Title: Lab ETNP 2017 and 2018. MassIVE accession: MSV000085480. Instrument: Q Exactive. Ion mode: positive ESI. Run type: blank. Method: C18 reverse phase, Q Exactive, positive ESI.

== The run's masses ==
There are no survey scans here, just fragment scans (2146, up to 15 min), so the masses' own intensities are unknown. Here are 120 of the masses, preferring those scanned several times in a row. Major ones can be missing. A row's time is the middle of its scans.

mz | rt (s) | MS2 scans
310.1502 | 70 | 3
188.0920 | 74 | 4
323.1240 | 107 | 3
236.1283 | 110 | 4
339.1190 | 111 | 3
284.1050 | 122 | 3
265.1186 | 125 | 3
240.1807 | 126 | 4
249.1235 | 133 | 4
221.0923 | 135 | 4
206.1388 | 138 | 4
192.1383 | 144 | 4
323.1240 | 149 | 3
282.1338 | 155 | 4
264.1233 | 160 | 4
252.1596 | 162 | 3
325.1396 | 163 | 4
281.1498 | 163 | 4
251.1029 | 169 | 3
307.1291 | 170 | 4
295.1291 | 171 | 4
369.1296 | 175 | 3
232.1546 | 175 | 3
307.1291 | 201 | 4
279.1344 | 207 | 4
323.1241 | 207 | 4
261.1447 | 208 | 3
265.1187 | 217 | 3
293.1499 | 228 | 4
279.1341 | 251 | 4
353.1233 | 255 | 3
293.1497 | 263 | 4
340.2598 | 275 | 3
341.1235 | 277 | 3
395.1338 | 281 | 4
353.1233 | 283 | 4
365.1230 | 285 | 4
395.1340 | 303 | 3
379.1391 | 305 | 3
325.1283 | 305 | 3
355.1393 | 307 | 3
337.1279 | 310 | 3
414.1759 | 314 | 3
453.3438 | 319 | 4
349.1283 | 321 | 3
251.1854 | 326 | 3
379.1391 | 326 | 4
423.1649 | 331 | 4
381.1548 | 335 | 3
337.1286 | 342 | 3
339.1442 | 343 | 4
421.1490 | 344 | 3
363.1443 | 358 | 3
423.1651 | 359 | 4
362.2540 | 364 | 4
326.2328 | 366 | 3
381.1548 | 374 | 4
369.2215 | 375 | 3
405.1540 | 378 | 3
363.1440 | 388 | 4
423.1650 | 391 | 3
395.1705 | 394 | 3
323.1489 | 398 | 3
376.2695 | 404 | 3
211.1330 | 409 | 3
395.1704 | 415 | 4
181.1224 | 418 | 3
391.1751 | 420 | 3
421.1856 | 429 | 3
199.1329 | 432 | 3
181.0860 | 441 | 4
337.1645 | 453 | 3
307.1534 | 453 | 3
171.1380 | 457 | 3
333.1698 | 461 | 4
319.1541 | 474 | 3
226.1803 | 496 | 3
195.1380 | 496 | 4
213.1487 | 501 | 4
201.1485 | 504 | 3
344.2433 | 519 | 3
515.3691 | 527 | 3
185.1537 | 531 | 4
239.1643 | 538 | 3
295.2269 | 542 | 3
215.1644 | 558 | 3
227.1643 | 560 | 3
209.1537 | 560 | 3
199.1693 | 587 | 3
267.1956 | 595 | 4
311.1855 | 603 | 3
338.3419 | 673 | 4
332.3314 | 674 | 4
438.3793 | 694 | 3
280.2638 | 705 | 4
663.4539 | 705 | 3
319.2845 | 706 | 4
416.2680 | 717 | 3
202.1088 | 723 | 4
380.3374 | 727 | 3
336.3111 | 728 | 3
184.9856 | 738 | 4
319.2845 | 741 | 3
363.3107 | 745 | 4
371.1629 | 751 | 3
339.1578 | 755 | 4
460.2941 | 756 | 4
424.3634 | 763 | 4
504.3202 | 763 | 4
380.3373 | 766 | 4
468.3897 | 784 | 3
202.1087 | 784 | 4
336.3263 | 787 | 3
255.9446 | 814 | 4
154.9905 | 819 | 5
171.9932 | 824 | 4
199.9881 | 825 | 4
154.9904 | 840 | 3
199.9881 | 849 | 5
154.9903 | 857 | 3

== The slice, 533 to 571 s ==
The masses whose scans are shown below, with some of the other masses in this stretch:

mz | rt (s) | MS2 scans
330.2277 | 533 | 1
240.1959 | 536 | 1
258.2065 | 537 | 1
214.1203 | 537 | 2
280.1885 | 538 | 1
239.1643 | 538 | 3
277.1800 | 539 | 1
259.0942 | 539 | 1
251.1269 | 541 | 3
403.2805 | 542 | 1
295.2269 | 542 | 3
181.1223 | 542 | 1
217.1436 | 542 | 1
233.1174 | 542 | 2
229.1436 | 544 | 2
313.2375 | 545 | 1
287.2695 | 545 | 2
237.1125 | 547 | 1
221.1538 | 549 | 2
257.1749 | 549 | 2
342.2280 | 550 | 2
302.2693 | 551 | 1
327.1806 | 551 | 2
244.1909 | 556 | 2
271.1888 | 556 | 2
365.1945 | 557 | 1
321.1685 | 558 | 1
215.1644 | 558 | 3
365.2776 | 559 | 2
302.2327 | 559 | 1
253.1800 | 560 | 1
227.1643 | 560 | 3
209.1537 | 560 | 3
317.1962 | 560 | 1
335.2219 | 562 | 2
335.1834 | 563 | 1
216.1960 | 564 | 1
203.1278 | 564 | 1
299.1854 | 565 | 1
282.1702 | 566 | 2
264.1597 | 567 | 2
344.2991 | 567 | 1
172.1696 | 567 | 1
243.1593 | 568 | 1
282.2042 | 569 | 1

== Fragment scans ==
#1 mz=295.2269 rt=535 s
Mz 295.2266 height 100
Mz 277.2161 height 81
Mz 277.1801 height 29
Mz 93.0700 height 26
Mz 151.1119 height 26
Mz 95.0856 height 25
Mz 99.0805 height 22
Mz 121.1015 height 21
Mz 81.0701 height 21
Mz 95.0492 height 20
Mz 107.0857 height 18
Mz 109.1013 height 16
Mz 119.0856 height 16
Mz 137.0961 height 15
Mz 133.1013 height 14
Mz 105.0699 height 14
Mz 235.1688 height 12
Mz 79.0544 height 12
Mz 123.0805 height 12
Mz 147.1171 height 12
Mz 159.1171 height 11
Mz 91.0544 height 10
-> Precursor loses H2O to 277.2161. C18H31O3+; most likely C18H30O3 as [M+H]+. No structure assigned.

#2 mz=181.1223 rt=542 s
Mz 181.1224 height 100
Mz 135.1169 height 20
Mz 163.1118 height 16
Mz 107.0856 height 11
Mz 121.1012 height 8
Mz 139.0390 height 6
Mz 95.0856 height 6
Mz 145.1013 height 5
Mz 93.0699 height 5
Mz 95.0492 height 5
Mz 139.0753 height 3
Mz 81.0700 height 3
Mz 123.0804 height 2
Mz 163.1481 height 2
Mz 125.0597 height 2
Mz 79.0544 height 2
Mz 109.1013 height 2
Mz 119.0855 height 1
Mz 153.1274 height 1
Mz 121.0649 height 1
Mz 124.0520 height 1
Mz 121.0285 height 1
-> [M+H]+ of Dihydroactinidiolide (C11H16O2); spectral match. CC1(C)CCCC2(C)OC(=O)C=C12

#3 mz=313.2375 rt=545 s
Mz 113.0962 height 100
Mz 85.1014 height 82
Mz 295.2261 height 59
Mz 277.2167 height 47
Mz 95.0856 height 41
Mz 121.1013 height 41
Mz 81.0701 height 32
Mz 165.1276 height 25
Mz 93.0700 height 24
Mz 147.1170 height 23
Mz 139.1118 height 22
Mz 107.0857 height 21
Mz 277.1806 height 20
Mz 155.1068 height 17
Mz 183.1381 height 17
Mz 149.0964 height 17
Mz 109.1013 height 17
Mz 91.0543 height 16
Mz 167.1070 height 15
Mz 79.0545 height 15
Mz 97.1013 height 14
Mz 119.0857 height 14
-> Assigned ions: 295.2261 C18H31O3+, 277.2167 C18H29O2+, 113.0962 C7H13O+, 85.1014 C6H13+. The ion is C18H33O4+.
Ranked candidates for C18H32O4 [M+H]+:
- 10,12-dioxooctadecanoic acid, CCCCCCC(=O)CC(=O)CCCCCCCCC(=O)O 0.13
- other 0.87

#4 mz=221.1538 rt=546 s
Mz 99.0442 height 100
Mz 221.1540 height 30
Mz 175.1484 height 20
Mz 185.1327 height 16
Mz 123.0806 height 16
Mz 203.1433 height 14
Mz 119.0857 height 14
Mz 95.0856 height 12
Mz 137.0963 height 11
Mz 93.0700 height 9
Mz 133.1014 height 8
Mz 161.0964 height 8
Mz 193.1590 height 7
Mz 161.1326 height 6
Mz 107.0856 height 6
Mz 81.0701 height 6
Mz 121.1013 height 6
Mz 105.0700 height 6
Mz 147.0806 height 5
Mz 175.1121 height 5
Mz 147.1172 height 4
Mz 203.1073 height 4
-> The ion is C14H21O2+.

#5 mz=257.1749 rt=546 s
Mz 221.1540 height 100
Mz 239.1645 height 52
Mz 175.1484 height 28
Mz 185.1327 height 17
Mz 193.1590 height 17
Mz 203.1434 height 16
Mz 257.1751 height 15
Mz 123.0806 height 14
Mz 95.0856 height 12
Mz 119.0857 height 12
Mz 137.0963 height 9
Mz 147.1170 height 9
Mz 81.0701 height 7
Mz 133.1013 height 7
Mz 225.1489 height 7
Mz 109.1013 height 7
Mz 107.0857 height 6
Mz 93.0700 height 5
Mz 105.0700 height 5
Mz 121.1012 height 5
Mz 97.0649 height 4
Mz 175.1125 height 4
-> Precursor loses H2O to 239.1645, 2 H2O to 221.1540, 3 H2O to 203.1434, CH2O2 + H2O to 193.1590. Tentatively the lipid FA 14:2;O2 (C14H24O4, [M+H]+).

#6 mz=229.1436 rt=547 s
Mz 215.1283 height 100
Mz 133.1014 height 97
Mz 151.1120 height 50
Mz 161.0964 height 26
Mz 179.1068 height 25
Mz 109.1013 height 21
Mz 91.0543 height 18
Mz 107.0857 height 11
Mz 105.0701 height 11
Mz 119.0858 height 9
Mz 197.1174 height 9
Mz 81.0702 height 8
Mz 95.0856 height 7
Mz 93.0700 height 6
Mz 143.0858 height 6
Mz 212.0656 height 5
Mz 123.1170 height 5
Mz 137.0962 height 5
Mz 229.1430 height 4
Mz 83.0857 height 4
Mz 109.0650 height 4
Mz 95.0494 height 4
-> Peaks explained: 215.1283 C11H19O4+, 161.0964 C11H13O+, 151.1120 C10H15O+, 133.1014 C10H13+. C12H21O4+; most likely C12H20O4 as [M+H]+. No structure assigned.

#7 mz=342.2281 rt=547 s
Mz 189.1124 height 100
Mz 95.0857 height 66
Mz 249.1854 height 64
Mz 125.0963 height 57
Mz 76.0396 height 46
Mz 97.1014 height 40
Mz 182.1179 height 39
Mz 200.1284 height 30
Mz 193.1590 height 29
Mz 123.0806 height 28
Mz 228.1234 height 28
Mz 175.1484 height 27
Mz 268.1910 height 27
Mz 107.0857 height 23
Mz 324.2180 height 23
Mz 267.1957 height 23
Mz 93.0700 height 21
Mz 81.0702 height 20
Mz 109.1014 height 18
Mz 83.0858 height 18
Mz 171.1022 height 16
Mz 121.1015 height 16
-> Precursor loses H2O to 324.2180, C2H5NO2 to 267.1957. Tentatively the lipid FA 16:2;O2 amide of glycine (C18H31NO5, [M+H]+).

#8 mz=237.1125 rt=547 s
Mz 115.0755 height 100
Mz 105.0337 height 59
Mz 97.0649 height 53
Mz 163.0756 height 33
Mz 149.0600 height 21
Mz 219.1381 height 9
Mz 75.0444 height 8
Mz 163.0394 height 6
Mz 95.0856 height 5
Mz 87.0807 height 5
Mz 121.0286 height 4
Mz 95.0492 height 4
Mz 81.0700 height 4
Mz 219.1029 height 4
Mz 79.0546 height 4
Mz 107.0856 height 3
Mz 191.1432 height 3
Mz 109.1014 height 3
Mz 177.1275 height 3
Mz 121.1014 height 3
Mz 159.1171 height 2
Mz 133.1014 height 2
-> C13H17O4+; most likely C13H16O4 as [M+H]+. No structure assigned. Likely class: Benzene and substituted derivatives.

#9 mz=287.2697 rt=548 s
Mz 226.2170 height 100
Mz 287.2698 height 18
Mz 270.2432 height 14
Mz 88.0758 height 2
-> Assigned ions: 270.2432 C16H32NO2+, 226.2170 C14H28NO+. C16H35N2O2+; most likely C16H34N2O2 as [M+H]+. No structure assigned.
Ranked candidates for C16H34N2O2 [M+H]+:
- N-[2-(2-hydroxyethylamino)ethyl]dodecanamide, CCCCCCCCCCCC(=O)NCCNCCO 0.46
- other 0.54

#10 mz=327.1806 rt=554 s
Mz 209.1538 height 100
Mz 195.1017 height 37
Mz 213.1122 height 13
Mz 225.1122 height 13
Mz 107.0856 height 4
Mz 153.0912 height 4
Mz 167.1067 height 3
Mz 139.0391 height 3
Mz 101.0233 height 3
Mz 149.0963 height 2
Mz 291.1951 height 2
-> Fragment formulas: 213.1122 C11H17O4+, 209.1538 C13H21O2+, 195.1017 C11H15O3+. C17H27O6+; most likely C17H26O6 as [M+H]+. No structure assigned.

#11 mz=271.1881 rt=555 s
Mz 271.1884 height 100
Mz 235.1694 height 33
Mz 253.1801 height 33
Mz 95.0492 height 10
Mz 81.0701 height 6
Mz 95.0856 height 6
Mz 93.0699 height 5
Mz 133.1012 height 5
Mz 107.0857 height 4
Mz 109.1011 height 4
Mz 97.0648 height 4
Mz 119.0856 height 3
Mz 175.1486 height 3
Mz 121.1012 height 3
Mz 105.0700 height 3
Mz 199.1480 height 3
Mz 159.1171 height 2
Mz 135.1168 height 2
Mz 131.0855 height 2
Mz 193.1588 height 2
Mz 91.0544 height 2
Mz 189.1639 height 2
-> The ion is C13H28NaO4+. This ion alone may not settle the call.

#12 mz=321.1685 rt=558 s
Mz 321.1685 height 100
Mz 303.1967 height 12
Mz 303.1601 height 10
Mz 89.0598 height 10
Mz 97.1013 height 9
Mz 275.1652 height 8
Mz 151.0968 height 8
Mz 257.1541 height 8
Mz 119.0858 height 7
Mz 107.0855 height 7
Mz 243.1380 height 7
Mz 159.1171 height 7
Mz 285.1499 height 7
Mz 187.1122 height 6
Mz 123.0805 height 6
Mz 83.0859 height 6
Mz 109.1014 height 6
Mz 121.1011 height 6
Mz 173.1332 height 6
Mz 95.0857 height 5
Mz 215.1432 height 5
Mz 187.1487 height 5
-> Fragment formulas: 303.1601 C18H23O4+, 275.1652 C17H23O3+, 257.1541 C17H21O2+, 151.0968 C6H15O4+, 119.0858 C9H11+, 97.1013 C7H13+. C18H25O5+; most likely C18H24O5 as [M+H]+. No structure assigned.

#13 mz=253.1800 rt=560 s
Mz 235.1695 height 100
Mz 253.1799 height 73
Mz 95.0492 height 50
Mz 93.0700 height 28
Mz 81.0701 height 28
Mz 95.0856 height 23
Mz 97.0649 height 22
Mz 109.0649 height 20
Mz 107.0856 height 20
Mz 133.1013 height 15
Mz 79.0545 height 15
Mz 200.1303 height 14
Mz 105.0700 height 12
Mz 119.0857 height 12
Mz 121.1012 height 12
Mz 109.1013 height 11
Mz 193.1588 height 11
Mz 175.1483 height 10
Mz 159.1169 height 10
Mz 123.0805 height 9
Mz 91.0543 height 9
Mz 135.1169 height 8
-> Peaks explained: 235.1695 C15H23O2+, 95.0492 C6H7O+, 93.0700 C7H9+, 81.0701 C6H9+. The ion is C15H25O3+.

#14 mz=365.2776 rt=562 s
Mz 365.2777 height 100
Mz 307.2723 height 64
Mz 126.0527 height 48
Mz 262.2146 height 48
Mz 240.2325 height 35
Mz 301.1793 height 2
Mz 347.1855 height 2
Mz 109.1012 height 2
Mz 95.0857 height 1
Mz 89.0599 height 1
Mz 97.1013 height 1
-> [M+Na]+ of C19H38N2O3: Lauramidopropyl betaine, CCCCCCCCCCCC(=O)NCCC[N+](C)(C)CC(=O)[O-], or an isomer much like it. Likely class: Carboxylic acids and derivatives.

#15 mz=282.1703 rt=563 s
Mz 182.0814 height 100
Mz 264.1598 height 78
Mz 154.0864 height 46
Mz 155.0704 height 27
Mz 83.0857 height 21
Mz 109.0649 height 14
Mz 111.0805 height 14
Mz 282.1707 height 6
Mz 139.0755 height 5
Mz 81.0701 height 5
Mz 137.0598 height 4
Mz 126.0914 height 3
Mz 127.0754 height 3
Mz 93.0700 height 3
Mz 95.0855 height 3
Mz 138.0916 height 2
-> C15H24NO4+; most likely C15H23NO4 as [M+H]+. No structure assigned.

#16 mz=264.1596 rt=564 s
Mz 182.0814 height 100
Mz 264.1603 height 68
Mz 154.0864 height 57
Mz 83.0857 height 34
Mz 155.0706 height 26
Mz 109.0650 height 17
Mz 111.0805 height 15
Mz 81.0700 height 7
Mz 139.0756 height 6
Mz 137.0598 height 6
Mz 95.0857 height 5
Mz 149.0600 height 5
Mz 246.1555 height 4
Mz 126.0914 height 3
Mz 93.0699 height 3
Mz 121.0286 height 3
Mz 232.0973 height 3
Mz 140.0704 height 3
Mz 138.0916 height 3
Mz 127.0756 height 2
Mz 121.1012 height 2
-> Appears at about the same time as scan 15, and together they fit one molecule, C15H23NO4, as [M+H]+ there and [M+H-H2O]+ here. That would make the ion C15H22NO3+.

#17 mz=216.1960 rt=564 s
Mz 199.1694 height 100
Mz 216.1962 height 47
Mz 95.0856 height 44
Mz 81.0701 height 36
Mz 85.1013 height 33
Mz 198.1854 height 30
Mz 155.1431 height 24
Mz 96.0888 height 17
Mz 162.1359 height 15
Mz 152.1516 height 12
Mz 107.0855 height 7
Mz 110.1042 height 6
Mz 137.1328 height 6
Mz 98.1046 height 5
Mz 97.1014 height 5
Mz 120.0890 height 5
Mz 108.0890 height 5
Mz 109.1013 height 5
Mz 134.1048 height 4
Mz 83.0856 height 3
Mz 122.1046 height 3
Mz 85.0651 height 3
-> Peaks explained: 199.1694 C12H23O2+, 95.0856 C7H11+, 85.1013 C6H13+, 81.0701 C6H9+. The ion is C12H26NO2+. Likely class: Organonitrogen compounds.

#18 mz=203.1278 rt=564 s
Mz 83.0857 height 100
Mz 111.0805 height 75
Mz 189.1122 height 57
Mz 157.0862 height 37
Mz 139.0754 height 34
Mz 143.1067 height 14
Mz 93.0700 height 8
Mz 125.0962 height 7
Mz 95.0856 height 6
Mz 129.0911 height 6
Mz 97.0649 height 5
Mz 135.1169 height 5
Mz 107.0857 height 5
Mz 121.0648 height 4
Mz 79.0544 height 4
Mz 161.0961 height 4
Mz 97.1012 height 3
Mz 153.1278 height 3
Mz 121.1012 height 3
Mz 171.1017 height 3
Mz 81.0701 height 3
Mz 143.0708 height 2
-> C10H19O4+; most likely C10H18O4 as [M+H]+. No structure assigned.
Ranked candidates for C10H18O4 [M+H]+:
- 8-ethoxy-8-oxooctanoic acid, CCOC(=O)CCCCCCC(=O)O 0.18
- Dimethyl suberate, COC(=O)CCCCCCC(=O)OC 0.13
- Sebacic acid, O=C(O)CCCCCCCCC(=O)O 0.09
- COC(=O)CCCCCCCC(=O)O 0.08
- other 0.52

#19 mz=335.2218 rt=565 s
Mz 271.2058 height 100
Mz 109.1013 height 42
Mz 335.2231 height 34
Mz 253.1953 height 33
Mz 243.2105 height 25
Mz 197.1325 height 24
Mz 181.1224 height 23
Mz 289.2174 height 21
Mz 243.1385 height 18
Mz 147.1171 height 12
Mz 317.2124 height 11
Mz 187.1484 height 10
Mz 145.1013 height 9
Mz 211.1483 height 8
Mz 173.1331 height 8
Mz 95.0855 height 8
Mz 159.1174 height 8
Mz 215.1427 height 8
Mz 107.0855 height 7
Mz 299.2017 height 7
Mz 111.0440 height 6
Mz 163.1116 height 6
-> Fragments: 289.2174 C19H29O2+, 271.2058 C19H27O+, 253.1953 C19H25+, 243.2105 C18H27+, 181.1224 C11H17O2+, 109.1013 C8H13+. C20H31O4+; most likely C20H30O4 as [M+H]+. No structure assigned.
Ranked candidates for C20H30O4 [M+H]+:
- C=CC1(C)CC(O)C2(CCC3C(C)(C(=O)O)CCCC3(C)C2=O)C1 0.07
- CC(C)C1(O)C=C2C(=O)CC3C(C)(C(=O)O)CCCC3(C)C2CC1 0.03
- other 0.90

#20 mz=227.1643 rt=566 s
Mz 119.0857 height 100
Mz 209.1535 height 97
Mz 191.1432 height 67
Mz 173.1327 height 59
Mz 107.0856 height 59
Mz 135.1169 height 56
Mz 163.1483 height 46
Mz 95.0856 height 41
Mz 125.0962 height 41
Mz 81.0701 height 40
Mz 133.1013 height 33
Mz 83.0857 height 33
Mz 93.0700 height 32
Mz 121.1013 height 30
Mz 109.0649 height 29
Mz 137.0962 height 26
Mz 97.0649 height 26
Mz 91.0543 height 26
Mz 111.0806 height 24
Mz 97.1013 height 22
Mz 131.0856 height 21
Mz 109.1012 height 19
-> Assigned product ions: 209.1535 C13H21O2+, 191.1432 C13H19O+, 119.0857 C9H11+. The ion is C13H23O3+.

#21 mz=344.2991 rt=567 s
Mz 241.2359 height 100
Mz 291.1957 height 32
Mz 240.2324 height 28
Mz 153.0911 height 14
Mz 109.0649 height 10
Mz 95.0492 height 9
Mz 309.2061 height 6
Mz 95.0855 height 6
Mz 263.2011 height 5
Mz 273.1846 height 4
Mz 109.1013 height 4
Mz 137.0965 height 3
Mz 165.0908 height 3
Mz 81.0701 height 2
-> Fragments with one fitting formula: 109.0649 C7H9O+, 95.0855 C7H11+, 95.0492 C6H7O+. No formula scored well. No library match.

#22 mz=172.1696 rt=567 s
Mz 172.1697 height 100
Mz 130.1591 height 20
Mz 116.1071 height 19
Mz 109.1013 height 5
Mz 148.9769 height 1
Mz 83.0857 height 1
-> Fragment formulas: 130.1591 C8H20N+, 116.1071 C6H14NO+. C10H22NO+; most likely C10H21NO as [M+H]+. No structure assigned.
Ranked candidates for C10H21NO [M+H]+:
- N,N-Dibutylacetamide, CCCCN(CCCC)C(C)=O 0.17
- other 0.83

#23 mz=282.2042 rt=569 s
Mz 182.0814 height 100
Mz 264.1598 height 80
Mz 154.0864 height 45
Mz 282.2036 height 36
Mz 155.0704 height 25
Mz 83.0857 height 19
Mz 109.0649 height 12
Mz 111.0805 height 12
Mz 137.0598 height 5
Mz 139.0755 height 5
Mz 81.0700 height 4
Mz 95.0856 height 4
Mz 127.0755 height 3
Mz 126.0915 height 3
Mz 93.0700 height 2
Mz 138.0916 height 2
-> Fragments with one fitting formula: 83.0857 C6H11+. No formula scored well. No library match.

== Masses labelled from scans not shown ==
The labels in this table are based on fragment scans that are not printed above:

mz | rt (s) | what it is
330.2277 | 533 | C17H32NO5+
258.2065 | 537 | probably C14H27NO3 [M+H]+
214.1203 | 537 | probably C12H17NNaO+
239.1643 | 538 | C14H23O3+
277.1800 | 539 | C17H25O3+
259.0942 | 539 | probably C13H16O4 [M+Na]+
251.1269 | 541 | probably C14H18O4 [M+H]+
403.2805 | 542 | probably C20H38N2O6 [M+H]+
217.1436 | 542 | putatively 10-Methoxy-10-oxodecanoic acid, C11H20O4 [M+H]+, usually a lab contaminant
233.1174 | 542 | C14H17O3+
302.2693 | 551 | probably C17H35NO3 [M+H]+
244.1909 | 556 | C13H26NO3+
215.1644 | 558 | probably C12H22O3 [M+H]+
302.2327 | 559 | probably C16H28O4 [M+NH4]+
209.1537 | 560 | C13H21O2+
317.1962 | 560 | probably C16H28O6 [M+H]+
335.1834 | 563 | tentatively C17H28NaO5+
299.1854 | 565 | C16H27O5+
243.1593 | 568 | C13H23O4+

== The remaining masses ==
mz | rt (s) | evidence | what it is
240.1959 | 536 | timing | probably [M+H-H2O]+ of the molecule that gives 258.2065 (C14H27NO3)
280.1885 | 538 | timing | probably [M+Na]+ of the molecule that gives 258.2065 (C14H27NO3)
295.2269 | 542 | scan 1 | probably C18H30O3 [M+H]+
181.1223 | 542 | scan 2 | putatively Dihydroactinidiolide, C11H16O2 [M+H]+
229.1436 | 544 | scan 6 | probably C12H20O4 [M+H]+
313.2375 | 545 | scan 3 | C18H33O4+
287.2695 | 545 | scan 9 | probably C16H34N2O2 [M+H]+
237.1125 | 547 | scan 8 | probably C13H16O4 [M+H]+
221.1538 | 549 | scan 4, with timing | probably [M+H-2H2O]+ of the molecule that gives 257.1749 (tentatively FA 14:2;O2)
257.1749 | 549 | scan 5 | tentatively FA 14:2;O2, C14H24O4 [M+H]+
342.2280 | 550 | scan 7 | tentatively FA 16:2;O2 amide of glycine, C18H31NO5 [M+H]+
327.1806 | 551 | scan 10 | probably C17H26O6 [M+H]+
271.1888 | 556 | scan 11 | probably C13H28NaO4+
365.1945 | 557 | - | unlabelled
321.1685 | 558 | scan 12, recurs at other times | probably C18H24O5 [M+H]+ (perhaps background, or a peak's tail)
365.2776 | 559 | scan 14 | Lauramidopropyl betaine or an isomer, C19H38N2O3 [M+Na]+, usually a lab contaminant
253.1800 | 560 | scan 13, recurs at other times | C15H25O3+ (perhaps background, or a peak's tail)
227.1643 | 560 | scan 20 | C13H23O3+
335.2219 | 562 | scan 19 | probably C20H30O4 [M+H]+
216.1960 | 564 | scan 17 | C12H26NO2+
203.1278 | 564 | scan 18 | probably C10H18O4 [M+H]+
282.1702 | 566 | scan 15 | probably C15H23NO4 [M+H]+
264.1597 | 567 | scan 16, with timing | probably [M+H-H2O]+ of the molecule that gives 282.1702 (C15H23NO4)
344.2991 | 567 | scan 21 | unlabelled
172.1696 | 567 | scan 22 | probably C10H21NO [M+H]+
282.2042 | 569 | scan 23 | unlabelled

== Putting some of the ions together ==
- At 537 s, 3 masses probably come from one molecule, C14H27NO3: 258.2065 [M+H]+, 280.1885 [M+Na]+ and 240.1959 [M+H-H2O]+.
- At 549 s, 2 masses probably come from one molecule, tentatively FA 14:2;O2 (C14H24O4): 257.1749 [M+H]+ and 221.1538 [M+H-2H2O]+.
- At 566 s, 2 masses probably come from one molecule, C15H23NO4: 282.1702 [M+H]+ and 264.1597 [M+H-H2O]+.